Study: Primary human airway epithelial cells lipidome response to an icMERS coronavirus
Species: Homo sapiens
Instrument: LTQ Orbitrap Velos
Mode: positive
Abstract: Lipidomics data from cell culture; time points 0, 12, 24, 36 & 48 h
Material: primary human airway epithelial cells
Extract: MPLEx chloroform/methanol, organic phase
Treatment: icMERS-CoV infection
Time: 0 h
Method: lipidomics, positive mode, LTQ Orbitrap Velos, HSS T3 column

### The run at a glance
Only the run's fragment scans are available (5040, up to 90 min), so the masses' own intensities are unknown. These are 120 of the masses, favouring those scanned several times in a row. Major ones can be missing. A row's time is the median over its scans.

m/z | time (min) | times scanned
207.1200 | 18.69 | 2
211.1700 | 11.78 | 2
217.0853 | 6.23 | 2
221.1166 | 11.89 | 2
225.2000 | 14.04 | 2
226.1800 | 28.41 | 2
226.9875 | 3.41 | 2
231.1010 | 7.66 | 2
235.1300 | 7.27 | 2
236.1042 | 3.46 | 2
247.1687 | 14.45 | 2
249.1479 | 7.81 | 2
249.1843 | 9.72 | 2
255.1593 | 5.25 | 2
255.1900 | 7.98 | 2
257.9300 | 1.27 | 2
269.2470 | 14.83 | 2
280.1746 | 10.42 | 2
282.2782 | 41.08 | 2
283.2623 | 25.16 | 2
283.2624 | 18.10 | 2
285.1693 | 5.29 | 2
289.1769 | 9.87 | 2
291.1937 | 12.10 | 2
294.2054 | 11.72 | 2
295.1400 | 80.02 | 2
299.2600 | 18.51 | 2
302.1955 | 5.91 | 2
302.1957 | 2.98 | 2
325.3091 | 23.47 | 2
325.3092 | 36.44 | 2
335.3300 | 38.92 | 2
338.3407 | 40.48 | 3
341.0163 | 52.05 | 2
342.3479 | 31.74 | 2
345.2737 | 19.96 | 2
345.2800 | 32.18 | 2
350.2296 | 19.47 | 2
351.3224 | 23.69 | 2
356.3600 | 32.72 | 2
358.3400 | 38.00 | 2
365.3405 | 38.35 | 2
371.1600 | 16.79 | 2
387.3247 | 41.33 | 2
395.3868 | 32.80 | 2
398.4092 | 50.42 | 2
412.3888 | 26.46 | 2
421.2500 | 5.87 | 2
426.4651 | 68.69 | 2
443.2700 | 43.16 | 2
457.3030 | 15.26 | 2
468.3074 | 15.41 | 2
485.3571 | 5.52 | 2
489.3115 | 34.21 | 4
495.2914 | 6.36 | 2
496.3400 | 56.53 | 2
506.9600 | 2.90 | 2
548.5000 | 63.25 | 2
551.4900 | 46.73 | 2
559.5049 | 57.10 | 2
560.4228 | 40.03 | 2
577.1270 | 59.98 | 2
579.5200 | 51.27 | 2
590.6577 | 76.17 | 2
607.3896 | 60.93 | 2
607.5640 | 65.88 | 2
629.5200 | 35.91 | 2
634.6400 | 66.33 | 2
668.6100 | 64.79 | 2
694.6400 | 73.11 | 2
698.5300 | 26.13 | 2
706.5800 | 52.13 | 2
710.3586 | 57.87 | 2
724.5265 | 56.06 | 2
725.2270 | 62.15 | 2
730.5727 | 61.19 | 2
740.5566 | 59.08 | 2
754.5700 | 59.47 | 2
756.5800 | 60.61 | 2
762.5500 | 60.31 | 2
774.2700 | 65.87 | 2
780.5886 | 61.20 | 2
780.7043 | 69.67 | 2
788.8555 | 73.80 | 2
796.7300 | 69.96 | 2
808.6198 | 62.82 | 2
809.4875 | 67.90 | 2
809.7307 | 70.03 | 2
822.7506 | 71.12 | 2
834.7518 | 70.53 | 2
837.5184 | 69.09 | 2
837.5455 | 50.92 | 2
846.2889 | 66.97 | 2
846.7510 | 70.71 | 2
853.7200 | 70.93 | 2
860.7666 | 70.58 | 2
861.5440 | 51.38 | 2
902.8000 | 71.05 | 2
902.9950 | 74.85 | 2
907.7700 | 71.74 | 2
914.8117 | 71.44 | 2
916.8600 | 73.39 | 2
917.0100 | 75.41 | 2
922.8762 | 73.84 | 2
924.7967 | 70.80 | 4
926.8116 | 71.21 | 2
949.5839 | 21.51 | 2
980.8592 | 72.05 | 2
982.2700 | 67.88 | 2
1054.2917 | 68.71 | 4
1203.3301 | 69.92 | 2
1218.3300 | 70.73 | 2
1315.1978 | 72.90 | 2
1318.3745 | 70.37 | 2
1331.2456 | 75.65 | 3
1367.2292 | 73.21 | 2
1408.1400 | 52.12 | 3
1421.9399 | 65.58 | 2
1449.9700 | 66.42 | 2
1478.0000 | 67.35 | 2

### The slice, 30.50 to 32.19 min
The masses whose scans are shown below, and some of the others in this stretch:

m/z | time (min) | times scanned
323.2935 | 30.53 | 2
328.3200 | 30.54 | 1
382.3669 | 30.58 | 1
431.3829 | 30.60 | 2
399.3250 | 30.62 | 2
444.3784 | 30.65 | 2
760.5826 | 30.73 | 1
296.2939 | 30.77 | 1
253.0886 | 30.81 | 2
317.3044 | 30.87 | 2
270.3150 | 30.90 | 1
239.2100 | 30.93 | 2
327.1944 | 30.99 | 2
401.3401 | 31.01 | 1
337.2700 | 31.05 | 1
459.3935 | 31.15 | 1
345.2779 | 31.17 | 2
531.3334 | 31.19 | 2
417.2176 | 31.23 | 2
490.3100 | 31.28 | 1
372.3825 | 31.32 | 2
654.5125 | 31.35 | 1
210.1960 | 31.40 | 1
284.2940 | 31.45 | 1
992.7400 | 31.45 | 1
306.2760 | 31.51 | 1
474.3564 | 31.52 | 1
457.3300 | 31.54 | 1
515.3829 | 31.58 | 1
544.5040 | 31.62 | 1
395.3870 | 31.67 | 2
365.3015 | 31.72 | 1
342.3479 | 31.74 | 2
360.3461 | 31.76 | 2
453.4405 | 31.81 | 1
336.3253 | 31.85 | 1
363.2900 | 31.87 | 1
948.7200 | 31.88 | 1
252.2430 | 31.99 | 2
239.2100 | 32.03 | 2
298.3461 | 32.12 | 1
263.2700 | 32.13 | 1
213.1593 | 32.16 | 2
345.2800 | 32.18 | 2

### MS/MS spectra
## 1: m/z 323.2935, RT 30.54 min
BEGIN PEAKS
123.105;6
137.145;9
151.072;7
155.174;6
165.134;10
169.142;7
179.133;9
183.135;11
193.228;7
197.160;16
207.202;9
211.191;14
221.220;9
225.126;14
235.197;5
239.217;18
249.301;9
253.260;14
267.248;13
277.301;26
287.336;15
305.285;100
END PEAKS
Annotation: C21H39O2+; most likely C21H38O2 as [M+H]+. No structure assigned. Some main peaks are unassigned, so the spectrum may be mixed.

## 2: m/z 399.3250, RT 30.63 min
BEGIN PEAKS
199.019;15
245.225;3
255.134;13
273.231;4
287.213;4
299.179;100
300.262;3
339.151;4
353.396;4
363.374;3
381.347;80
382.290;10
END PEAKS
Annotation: Tentative composition C27H43O2+. A better scan would help confirm this. Some main peaks are unassigned, so the spectrum may be mixed.

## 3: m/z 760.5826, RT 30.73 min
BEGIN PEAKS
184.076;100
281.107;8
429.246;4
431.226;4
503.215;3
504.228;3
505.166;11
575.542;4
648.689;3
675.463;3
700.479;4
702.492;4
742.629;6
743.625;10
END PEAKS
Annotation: Probably PC 34:1, C42H82NO8P, as [M+H]+. (p = 0.74).
Assigned peaks: 184.076 C12H10NO+

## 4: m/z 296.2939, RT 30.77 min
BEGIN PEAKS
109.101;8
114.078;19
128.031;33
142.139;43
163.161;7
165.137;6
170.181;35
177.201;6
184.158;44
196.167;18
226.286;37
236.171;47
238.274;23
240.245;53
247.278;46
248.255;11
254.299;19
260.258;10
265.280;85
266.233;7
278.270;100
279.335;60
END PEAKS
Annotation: Tentative composition C19H38NO+. Some main peaks are unassigned, so the spectrum may be mixed.

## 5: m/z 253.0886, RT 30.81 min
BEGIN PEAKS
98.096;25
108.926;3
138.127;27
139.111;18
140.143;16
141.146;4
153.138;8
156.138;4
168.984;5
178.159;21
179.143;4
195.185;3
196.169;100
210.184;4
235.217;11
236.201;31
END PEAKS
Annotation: Low-mass fragments fit 139.111 C9H15O+.

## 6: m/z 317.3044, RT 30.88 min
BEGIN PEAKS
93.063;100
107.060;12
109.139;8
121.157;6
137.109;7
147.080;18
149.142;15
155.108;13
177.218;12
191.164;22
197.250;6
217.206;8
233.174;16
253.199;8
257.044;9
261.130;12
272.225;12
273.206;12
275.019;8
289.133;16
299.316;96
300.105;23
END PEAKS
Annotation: Composition C19H41O3+; not identified further. A better scan would help confirm this. Some main peaks are unassigned, so the spectrum may be mixed.

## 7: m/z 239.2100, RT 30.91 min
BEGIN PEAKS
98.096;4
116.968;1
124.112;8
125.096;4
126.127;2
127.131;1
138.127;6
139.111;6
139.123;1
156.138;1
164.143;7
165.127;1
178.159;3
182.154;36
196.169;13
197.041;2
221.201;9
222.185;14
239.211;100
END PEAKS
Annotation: Composition C14H27N2O+; not identified further. (p = 0.95).
Assigned peaks: 98.096 C6H12N+; 124.112 C8H14N+; 125.096 C8H13O+; 126.127 C8H16N+; 138.127 C9H16N+; 139.111 C9H15O+; 164.143 C11H18N+ (loss of C3H9NO); 178.159 C12H20N+ (loss of C2H7NO); 182.154 C11H20NO+ (loss of C3H7N); 196.169 C12H22NO+ (loss of C2H5N); 221.201 C14H25N2+ (loss of H2O); 222.185 C14H24NO+ (loss of NH3); 239.211 C14H27N2O+ (precursor)

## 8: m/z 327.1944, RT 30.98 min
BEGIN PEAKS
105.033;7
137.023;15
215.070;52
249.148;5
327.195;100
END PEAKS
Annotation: Composition C21H27O3+; not identified further. (p = 1.00). Likely class: Benzene and substituted derivatives.
Assigned peaks: 105.033 C7H5O+; 137.023 C7H5O3+; 215.070 C13H11O3+; 249.148 C15H21O3+ (loss of C6H6); 327.195 C21H27O3+ (precursor)

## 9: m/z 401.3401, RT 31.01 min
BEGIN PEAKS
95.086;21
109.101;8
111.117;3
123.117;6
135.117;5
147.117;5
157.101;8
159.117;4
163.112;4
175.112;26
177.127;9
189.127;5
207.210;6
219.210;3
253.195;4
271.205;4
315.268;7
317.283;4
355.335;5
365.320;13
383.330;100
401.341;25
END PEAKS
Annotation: Composition C27H45O2+; not identified further. (p = 1.00). Likely class: Steroids and steroid derivatives.
Assigned peaks: 95.086 C7H11+; 109.101 C8H13+; 123.117 C9H15+; 135.117 C10H15+; 147.117 C11H15+; 157.101 C12H13+; 159.117 C12H15+; 163.112 C11H15O+; 175.112 C12H15O+; 177.127 C12H17O+; 189.127 C13H17O+; 207.210 C15H27+; 315.268 C22H35O+ (loss of C5H10O); 317.283 C22H37O+ (loss of C5H8O); 355.335 C26H43+ (loss of CH2O2); 365.320 C27H41+ (loss of 2 H2O); 383.330 C27H43O+ (loss of H2O); 401.341 C27H45O2+ (precursor)

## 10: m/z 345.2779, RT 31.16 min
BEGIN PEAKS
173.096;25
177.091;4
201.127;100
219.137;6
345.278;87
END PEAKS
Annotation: Composition C23H37O2+; not identified further. (p = 0.97).
Assigned peaks: 173.096 C12H13O+; 201.127 C14H17O+; 219.137 C14H19O2+; 345.278 C23H37O2+ (precursor)

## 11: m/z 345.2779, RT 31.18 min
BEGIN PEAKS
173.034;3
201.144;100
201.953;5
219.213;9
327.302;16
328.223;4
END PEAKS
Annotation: Composition C23H37O2+; not identified further. A better scan would help confirm this. Some main peaks are unassigned, so the spectrum may be mixed.

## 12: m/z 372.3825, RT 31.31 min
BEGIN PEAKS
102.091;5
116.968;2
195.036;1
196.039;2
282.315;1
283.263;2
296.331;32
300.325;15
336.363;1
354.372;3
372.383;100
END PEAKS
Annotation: C23H50NO2+; most likely C23H49NO2 as [M+H]+. No structure assigned. (p = 0.72).
Assigned peaks: 102.091 C5H12NO+; 296.331 C20H42N+ (loss of C3H8O2); 300.325 C19H42NO+ (loss of C4H8O); 336.363 C23H46N+ (loss of 2 H2O); 354.372 C23H48NO+ (loss of H2O); 372.383 C23H50NO2+ (precursor)

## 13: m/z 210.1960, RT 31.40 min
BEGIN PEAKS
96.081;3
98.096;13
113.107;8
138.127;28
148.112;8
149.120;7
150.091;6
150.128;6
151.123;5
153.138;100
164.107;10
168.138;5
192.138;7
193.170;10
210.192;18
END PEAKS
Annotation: C12H24N3+; most likely C12H23N3 as [M+H]+. No structure assigned. (p = 0.85).
Assigned peaks: 98.096 C6H12N+; 113.107 C6H13N2+ (loss of C6H11N); 138.127 C9H16N+ (loss of C3H8N2); 150.128 C10H16N+ (loss of C2H8N2); 151.123 C9H15N2+ (loss of C3H9N); 153.138 C9H17N2+ (loss of C3H7N); 193.170 C12H21N2+ (loss of NH3)

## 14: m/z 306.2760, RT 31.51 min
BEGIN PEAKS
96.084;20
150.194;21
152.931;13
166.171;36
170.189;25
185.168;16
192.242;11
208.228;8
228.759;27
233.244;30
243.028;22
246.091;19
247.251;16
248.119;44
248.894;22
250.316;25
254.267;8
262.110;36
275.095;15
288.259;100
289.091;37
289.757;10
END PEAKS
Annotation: Tentative composition C18H37NNaO+. This ion alone may not settle the call. Some main peaks are unassigned, so the spectrum may be mixed.

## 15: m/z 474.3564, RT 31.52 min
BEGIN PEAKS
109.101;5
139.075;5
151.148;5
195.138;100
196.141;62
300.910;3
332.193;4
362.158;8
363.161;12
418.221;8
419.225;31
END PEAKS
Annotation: Low-mass fragments fit 151.148 C11H19+, 109.101 C8H13+.

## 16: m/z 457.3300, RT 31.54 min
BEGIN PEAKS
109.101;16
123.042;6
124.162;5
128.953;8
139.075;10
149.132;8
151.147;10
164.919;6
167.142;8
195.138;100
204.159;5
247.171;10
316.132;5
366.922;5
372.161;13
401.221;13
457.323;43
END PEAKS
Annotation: Low-mass fragments fit 151.147 C11H19+, 149.132 C11H17+, 109.101 C8H13+.

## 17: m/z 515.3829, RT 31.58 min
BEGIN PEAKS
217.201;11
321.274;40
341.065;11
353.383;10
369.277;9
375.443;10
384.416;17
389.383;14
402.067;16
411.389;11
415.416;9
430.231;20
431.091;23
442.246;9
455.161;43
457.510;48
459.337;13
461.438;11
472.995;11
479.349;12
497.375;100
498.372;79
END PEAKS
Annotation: Tentative composition C31H51N2O4+. Some main peaks are unassigned, so the spectrum may be mixed.

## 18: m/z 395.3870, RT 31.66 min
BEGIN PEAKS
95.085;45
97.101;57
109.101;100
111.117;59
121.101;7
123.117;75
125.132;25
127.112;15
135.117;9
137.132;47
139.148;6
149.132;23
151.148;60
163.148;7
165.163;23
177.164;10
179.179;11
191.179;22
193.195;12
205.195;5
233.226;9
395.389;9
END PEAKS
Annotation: C26H51O2+; most likely C26H50O2 as [M+H]+. No structure assigned. (p = 0.81).
Assigned peaks: 95.085 C7H11+; 97.101 C7H13+; 109.101 C8H13+; 111.117 C8H15+; 121.101 C9H13+; 123.117 C9H15+; 125.132 C9H17+; 127.112 C8H15O+; 135.117 C10H15+; 137.132 C10H17+; 139.148 C10H19+; 149.132 C11H17+; 151.148 C11H19+; 163.148 C12H19+; 165.163 C12H21+; 177.164 C13H21+; 179.179 C13H23+; 191.179 C14H23+; 193.195 C14H25+; 205.195 C15H25+; 395.389 C26H51O2+ (precursor)

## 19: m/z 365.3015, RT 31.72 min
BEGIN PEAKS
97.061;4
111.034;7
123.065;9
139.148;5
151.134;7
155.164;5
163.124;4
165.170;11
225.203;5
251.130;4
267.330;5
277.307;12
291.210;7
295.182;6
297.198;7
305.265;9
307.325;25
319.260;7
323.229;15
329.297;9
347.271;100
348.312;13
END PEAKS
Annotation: Tentative composition C21H42NaO3+. This ion alone may not settle the call. Some main peaks are unassigned, so the spectrum may be mixed.

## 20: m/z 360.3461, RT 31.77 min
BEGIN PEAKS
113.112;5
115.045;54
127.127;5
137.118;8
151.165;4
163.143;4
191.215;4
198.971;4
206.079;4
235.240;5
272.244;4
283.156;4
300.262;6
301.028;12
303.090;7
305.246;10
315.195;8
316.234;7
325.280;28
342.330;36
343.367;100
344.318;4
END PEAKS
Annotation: Tentative composition C21H46NO3+. Some main peaks are unassigned, so the spectrum may be mixed.

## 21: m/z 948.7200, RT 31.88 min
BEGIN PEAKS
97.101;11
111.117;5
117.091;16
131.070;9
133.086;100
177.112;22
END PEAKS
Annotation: Tentatively CCCCCCCCCCCCCCCCCCOCCOCCOCCOCCOCCOCCOCCOCCOCCOCCOCCOCCOCCOCCOCCO or a related isomer (C48H98O16, [M+NH4]+). (p = 0.62). Likely class: Organooxygen compounds.
Assigned peaks: 97.101 C7H13+; 111.117 C8H15+; 117.091 C6H13O2+; 131.070 C6H11O3+; 133.086 C6H13O3+; 177.112 C8H17O4+

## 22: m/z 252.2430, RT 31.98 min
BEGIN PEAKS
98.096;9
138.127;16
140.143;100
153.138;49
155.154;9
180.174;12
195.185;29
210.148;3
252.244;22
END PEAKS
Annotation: C15H30N3+; most likely C15H29N3 as [M+H]+. No structure assigned. (p = 0.98).
Assigned peaks: 98.096 C6H12N+; 138.127 C9H16N+; 140.143 C9H18N+; 153.138 C9H17N2+ (loss of C6H13N); 155.154 C9H19N2+ (loss of C6H11N); 180.174 C12H22N+ (loss of C3H8N2); 195.185 C12H23N2+ (loss of C3H7N); 252.244 C15H30N3+ (precursor)

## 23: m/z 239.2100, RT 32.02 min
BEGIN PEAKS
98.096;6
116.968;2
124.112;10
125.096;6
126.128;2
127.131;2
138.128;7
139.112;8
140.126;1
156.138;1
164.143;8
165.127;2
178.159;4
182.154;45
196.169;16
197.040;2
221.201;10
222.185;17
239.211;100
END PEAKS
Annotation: Composition C14H27N2O+; not identified further. (p = 0.95).
Assigned peaks: 98.096 C6H12N+; 124.112 C8H14N+; 125.096 C8H13O+; 126.128 C8H16N+; 138.128 C9H16N+; 139.112 C9H15O+; 164.143 C11H18N+ (loss of C3H9NO); 165.127 C11H17O+ (loss of C3H10N2); 178.159 C12H20N+ (loss of C2H7NO); 182.154 C11H20NO+ (loss of C3H7N); 196.169 C12H22NO+ (loss of C2H5N); 221.201 C14H25N2+ (loss of H2O); 222.185 C14H24NO+ (loss of NH3); 239.211 C14H27N2O+ (precursor)

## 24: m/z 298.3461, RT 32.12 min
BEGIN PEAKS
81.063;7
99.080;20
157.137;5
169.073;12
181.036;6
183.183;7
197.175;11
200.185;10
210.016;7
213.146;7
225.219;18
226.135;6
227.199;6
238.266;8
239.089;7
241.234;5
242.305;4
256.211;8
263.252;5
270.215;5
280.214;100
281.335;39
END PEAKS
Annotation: Tentative composition C20H44N+. Some main peaks are unassigned, so the spectrum may be mixed.

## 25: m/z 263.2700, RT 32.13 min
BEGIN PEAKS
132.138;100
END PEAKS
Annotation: Tentative composition C14H35N2O2+. (p = 0.74).
Assigned peaks: 132.138 C7H18NO+

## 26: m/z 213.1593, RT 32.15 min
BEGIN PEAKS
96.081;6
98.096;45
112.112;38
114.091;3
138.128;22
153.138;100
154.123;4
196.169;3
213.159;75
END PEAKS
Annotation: Composition C11H21N2O2+; not identified further. (p = 0.99).
Assigned peaks: 96.081 C6H10N+; 98.096 C6H12N+; 112.112 C7H14N+; 138.128 C9H16N+ (loss of C2H5NO2); 153.138 C9H17N2+ (loss of C2H4O2); 213.159 C11H21N2O2+ (precursor)

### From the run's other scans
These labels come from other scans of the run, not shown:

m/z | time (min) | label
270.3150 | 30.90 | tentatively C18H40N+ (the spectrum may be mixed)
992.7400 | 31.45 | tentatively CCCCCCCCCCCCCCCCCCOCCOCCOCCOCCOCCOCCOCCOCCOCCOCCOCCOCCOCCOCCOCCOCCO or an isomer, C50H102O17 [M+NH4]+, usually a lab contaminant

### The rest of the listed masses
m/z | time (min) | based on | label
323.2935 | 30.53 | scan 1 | probably C21H38O2 [M+H]+ (the spectrum may be mixed)
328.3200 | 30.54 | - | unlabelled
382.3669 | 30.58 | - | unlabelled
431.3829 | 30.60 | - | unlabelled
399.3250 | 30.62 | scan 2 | tentatively C27H43O2+ (the spectrum may be mixed)
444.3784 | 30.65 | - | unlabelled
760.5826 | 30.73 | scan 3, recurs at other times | likely PC 34:1, C42H82NO8P [M+H]+ (perhaps background, or a peak's tail)
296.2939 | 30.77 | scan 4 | tentatively C19H38NO+ (the spectrum may be mixed)
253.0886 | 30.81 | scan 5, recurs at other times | unlabelled (perhaps background, or a peak's tail)
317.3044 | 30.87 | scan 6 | probably C19H41O3+ (the spectrum may be mixed)
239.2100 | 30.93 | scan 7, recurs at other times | C14H27N2O+ (perhaps background, or a peak's tail)
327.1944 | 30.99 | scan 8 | C21H27O3+
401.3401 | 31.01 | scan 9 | C27H45O2+
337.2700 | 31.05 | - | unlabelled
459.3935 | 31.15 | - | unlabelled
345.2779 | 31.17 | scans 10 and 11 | C23H37O2+
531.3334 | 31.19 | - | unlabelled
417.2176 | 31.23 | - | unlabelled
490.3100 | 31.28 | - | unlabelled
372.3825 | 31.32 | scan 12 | probably C23H49NO2 [M+H]+
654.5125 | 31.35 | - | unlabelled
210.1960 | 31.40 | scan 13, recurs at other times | probably C12H23N3 [M+H]+ (perhaps background, or a peak's tail)
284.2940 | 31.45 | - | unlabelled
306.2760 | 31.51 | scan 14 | tentatively C18H37NNaO+ (the spectrum may be mixed)
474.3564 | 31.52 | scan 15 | unlabelled
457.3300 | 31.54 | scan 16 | unlabelled
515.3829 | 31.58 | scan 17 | tentatively C31H51N2O4+ (the spectrum may be mixed)
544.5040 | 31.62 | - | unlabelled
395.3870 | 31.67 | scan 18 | probably C26H50O2 [M+H]+
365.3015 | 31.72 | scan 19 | tentatively C21H42NaO3+ (the spectrum may be mixed)
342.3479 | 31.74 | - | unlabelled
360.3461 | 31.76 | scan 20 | tentatively C21H46NO3+ (the spectrum may be mixed)
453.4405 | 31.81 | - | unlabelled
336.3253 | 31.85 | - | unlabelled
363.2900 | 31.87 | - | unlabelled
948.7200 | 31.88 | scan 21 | tentatively CCCCCCCCCCCCCCCCCCOCCOCCOCCOCCOCCOCCOCCOCCOCCOCCOCCOCCOCCOCCOCCO or an isomer, C48H98O16 [M+NH4]+, usually a lab contaminant
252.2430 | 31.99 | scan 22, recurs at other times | probably C15H29N3 [M+H]+ (perhaps background, or a peak's tail)
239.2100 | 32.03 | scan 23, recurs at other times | C14H27N2O+ (perhaps background, or a peak's tail)
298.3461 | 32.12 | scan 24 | tentatively C20H44N+ (the spectrum may be mixed)
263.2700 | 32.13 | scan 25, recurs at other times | tentatively C14H35N2O2+ (perhaps background, or a peak's tail)
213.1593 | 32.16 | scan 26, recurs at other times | C11H21N2O2+ (perhaps background, or a peak's tail)
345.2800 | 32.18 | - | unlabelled